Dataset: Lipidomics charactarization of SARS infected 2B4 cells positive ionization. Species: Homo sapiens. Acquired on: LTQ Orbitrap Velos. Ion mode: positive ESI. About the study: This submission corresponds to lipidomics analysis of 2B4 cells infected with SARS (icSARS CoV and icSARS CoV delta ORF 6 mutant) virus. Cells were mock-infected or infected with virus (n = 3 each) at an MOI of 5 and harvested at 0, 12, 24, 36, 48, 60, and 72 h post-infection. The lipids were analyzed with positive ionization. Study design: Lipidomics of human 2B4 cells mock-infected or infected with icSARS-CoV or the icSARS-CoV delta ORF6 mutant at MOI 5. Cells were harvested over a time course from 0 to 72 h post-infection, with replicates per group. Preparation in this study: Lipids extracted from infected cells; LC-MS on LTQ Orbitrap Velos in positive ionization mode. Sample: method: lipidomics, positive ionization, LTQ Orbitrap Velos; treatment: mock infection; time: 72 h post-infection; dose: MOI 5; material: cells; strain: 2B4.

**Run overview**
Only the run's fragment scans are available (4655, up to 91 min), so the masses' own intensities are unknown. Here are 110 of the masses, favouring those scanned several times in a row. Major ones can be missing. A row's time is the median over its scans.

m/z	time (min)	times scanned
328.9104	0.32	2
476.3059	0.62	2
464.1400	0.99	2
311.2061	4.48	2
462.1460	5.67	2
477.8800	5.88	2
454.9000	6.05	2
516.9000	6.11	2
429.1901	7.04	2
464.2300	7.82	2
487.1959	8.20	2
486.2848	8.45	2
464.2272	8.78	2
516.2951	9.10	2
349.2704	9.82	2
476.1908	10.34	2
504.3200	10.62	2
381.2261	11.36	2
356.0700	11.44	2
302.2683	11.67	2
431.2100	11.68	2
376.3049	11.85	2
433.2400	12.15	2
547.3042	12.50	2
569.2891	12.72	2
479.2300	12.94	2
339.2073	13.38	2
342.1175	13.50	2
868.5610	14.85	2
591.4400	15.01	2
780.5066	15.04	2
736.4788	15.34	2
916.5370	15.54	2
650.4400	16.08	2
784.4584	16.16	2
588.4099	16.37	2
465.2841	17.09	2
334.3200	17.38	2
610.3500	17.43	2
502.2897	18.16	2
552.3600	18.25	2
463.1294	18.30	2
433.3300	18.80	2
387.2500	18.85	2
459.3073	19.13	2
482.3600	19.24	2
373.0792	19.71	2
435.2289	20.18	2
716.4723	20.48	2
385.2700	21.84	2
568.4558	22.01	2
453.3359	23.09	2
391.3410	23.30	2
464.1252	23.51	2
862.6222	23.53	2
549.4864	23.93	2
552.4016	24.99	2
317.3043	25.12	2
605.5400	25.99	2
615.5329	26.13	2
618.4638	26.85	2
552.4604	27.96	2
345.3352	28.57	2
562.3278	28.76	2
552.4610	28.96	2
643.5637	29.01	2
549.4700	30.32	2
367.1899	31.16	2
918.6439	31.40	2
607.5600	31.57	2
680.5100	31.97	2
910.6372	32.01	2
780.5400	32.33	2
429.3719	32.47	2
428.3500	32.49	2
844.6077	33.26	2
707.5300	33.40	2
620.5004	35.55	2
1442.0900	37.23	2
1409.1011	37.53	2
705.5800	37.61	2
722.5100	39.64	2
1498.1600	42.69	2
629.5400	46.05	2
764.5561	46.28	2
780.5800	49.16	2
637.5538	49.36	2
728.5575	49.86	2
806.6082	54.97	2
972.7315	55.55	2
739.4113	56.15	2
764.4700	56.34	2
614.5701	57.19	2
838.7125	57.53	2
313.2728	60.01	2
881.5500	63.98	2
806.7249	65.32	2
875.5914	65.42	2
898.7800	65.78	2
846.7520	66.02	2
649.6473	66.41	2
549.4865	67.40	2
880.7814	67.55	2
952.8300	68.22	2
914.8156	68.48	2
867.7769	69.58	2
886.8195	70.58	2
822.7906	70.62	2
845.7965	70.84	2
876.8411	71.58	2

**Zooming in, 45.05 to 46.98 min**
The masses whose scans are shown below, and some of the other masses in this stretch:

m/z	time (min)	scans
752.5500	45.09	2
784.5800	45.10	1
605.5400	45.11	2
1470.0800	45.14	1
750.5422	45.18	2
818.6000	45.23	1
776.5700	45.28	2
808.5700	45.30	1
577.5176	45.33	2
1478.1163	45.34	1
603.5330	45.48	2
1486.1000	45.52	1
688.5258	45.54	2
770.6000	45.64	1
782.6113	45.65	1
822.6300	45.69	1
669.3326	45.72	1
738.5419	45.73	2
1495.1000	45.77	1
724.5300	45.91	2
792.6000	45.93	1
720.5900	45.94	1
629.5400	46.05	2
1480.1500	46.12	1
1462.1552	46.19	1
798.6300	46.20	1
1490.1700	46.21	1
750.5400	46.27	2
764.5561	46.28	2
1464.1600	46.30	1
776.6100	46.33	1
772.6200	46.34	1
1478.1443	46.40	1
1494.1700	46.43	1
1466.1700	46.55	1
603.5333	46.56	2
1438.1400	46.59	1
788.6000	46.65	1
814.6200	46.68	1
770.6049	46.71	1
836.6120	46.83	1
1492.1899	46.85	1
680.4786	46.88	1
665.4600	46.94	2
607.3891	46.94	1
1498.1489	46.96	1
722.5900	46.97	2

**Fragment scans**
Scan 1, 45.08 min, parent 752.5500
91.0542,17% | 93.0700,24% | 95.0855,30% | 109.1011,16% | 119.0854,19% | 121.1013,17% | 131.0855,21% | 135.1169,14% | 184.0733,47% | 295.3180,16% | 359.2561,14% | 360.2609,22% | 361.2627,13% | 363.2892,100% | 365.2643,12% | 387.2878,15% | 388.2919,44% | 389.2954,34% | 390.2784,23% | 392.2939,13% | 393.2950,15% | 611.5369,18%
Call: Ion formula probably C43H77NO7P+. What was isolated is the M+2 isotope of that ion.

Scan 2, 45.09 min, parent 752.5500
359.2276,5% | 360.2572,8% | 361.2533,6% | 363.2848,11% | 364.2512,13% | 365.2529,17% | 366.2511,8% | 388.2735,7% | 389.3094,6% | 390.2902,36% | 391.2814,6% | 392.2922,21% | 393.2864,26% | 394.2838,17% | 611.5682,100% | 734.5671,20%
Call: Ion formula probably C43H77NO7P+. What was isolated is the M+2 isotope of that ion.

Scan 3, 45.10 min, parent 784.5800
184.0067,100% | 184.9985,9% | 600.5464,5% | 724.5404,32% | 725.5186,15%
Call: Ion formula probably C44H83NO8P+. A better scan would help confirm this.
Annotated peaks:
  m/z 600.5464 C36H75NO3P+
  m/z 724.5404 C42H77O7P+•

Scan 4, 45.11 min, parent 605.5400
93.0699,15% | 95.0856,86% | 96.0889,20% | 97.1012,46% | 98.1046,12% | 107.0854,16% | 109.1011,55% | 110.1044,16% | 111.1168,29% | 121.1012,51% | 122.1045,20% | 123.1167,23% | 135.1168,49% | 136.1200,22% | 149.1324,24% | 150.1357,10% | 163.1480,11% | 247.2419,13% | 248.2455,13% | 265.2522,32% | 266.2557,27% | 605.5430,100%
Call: Ion formula probably C39H71O4+.

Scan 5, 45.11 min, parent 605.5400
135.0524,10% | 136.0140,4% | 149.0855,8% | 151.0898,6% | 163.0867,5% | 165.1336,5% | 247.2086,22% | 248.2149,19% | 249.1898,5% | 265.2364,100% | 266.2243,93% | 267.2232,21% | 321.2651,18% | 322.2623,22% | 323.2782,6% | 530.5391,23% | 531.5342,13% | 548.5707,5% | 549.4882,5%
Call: Ion formula probably C39H71O4+. What was isolated is the M+2 isotope of that ion.

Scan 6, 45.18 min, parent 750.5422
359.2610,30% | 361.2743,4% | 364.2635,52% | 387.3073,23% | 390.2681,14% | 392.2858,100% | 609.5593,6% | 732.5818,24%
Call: Ion formula probably C43H77NO7P+.
Annotated peaks:
  m/z 359.2610 C26H33N+•
  m/z 361.2743 C23H37O3+
  m/z 364.2635 C25H34NO+
  m/z 609.5593 C42H73O2+

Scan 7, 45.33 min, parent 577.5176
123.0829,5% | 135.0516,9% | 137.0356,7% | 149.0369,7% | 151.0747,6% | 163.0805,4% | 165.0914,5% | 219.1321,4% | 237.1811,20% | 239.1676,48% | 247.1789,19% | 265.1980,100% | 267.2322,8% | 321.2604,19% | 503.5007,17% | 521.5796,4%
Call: Composition C37H69O4+; not identified further. A better scan would help confirm this. Much of the strong signal is not assigned to this ion.

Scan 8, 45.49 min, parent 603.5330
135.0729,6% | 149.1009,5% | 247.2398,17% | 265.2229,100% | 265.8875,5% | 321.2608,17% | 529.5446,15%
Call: Ion formula probably C39H71O4+. Much of the strong signal is not assigned to this ion.

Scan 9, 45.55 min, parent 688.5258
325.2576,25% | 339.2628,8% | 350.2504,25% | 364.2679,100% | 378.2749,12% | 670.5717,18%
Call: Composition C38H75NO7P+; not identified further. A better scan would help confirm this.

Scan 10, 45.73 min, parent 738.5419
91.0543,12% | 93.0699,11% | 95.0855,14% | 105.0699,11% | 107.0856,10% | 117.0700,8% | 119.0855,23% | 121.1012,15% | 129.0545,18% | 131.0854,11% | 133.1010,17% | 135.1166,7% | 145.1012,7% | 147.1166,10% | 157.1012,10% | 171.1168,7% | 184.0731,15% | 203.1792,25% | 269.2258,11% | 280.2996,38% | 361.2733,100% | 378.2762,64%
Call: Composition C42H77NO7P+; not identified further. Likely class: Glycerophospholipids.
Annotated peaks:
  m/z 91.0543 C7H7+
  m/z 93.0699 C7H9+
  m/z 95.0855 C7H11+
  m/z 105.0699 C8H9+
  m/z 107.0856 C8H11+
  m/z 117.0700 C9H9+
  m/z 119.0855 C9H11+
  m/z 121.1012 C9H13+
  m/z 129.0545 C6H9O3+
  m/z 131.0854 C10H11+
  m/z 133.1010 C10H13+
  m/z 135.1166 C10H15+
  m/z 145.1012 C11H13+
  m/z 147.1166 C11H15+
  m/z 157.1012 C12H13+
  m/z 171.1168 C13H15+
  m/z 184.0731 C5H15NO4P+
  m/z 203.1792 C15H23+
  m/z 269.2258 C20H29+
  m/z 280.2996 C19H38N+
  m/z 361.2733 C23H37O3+
  m/z 378.2762 C19H41NO4P+

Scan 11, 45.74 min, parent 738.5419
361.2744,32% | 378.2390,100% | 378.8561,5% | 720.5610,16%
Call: Ion formula probably C42H77NO7P+. A better scan would help confirm this.
Annotated peaks:
  m/z 361.2744 C23H37O3+
  m/z 378.2390 C18H37NO5P+

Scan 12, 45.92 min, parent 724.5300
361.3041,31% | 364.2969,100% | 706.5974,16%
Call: Composition C41H75NO7P+; not identified further. Likely class: Glycerophospholipids. A better scan would help confirm this.
Annotated peaks:
  m/z 364.2969 C19H43NO3P+

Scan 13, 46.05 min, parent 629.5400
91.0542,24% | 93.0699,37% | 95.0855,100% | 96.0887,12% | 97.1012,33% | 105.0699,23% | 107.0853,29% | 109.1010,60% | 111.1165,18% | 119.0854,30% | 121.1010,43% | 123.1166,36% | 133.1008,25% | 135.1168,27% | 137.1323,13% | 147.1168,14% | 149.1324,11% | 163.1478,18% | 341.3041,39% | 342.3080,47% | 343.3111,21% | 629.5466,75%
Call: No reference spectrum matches. No confident formula. Fragments with one fitting formula: 163.1478 C12H19+, 149.1324 C11H17+, 147.1168 C11H15+, 137.1323 C10H17+, 135.1168 C10H15+, 133.1008 C10H13+, 123.1166 C9H15+, 121.1010 C9H13+, 119.0854 C9H11+, 111.1165 C8H15+, 109.1010 C8H13+, 107.0853 C8H11+, 105.0699 C8H9+, 97.1012 C7H13+, 95.0855 C7H11+, 93.0699 C7H9+, 91.0542 C7H7+. Often a marker: 91.0542 (benzyl or tropylium); isomers are possible.

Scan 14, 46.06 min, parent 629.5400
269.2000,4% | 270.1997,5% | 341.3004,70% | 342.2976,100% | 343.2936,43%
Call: Ion formula probably C41H71O4+. What was isolated is the M+2 isotope of that ion.

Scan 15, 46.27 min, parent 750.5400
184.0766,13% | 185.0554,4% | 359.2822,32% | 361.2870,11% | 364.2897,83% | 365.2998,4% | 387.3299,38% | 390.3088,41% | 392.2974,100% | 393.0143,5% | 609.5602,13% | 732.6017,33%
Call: Ion formula probably C43H77NO7P+. A better scan would help confirm this.

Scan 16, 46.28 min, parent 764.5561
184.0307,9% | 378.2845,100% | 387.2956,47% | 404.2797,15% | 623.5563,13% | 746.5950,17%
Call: Ion formula probably C44H79NO7P+. A better scan would help confirm this.

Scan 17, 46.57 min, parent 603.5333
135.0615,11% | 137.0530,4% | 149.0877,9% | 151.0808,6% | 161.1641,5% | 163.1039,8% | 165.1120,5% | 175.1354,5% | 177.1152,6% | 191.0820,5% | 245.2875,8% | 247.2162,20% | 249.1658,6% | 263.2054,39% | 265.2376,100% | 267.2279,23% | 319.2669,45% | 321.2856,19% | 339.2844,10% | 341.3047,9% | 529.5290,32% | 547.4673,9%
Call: Composition C39H71O4+; not identified further. A better scan would help confirm this. Much of the strong signal is not assigned to this ion.

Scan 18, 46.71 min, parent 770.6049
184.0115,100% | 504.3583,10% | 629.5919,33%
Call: Ion formula probably C44H85NO7P+.

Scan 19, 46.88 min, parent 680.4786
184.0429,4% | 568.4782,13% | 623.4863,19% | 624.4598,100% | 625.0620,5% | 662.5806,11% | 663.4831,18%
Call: Ion formula probably C42H67NO4P+. This ion alone may not settle the call.

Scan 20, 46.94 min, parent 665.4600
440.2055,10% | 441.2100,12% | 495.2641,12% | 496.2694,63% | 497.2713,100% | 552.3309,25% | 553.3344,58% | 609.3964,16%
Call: Ion formula probably C42H64O4P+. What was isolated is the M+2 isotope of that ion.

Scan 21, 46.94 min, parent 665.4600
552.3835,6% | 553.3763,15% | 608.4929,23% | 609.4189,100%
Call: Tentatively Tris(2,4-di-tert-butylphenyl)phosphate, CC(C)(C)c1ccc(OP(=O)(Oc2ccc(C(C)(C)C)cc2C(C)(C)C)Oc2ccc(C(C)(C)C)cc2C(C)(C)C)c(C(C)(C)C)c1 (C42H63O4P, [M+H]+). What was isolated is the M+2 isotope of that ion.

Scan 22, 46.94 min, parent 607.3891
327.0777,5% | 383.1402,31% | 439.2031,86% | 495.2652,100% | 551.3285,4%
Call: Ion C38H56O4P+, likely [M+H]+ of C38H55O4P; structure open.
Annotated peaks:
  m/z 327.0777 C18H16O4P+
  m/z 383.1402 C22H24O4P+
  m/z 439.2031 C26H32O4P+
  m/z 495.2652 C30H40O4P+
  m/z 551.3285 C34H48O4P+ (loss of C4H8)
Candidates for C38H55O4P [M+H]+, with the chance of each:
  CC(C)(C)c1ccc(OP(=O)(Oc2ccc(C(C)(C)C)cc2C(C)(C)C)Oc2ccc(C(C)(C)C)cc2C(C)(C)C)cc1 (in silico), p=0.16
  (2-tert-butylphenyl) bis(2,4-ditert-butylphenyl) phosphate, CC(C)(C)c1ccc(OP(=O)(Oc2ccccc2C(C)(C)C)Oc2ccc(C(C)(C)C)cc2C(C)(C)C)c(C(C)(C)C)c1, p=0.04
  not listed, p=0.80

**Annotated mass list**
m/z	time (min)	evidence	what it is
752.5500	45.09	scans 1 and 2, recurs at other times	perhaps an isotope peak of C43H77NO7P+ (perhaps background, or a peak's tail)
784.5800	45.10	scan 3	tentatively C44H83NO8P+
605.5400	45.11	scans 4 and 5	perhaps an isotope peak of C39H71O4+
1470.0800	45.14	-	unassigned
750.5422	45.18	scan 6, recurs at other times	tentatively C43H77NO7P+ (perhaps background, or a peak's tail)
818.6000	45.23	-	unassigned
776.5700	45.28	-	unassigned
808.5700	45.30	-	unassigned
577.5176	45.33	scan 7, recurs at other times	probably C37H69O4+ (the spectrum may be mixed) (perhaps background, or a peak's tail)
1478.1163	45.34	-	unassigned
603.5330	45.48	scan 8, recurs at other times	tentatively C39H71O4+ (the spectrum may be mixed) (perhaps background, or a peak's tail)
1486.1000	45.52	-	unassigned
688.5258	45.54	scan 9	probably C38H75NO7P+
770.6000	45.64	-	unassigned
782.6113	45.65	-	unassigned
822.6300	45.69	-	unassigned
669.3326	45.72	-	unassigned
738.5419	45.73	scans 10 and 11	C42H77NO7P+
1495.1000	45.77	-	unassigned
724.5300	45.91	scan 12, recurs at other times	probably C41H75NO7P+ (perhaps background, or a peak's tail)
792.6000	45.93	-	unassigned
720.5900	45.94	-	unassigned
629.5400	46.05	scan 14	perhaps an isotope peak of C41H71O4+
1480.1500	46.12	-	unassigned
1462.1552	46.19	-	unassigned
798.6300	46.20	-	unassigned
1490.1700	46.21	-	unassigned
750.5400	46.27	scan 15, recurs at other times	tentatively C43H77NO7P+ (perhaps background, or a peak's tail)
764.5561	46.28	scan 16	tentatively C44H79NO7P+
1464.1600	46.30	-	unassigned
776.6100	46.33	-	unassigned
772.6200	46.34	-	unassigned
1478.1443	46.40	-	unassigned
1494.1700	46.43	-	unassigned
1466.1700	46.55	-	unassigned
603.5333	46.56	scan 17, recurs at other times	probably C39H71O4+ (the spectrum may be mixed) (perhaps background, or a peak's tail)
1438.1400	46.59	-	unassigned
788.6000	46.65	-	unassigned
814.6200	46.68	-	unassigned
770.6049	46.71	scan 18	tentatively C44H85NO7P+
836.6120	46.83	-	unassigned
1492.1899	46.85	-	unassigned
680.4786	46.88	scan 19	tentatively C42H67NO4P+
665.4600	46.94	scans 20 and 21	perhaps an isotope peak of C42H64O4P+
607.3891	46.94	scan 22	probably C38H55O4P [M+H]+
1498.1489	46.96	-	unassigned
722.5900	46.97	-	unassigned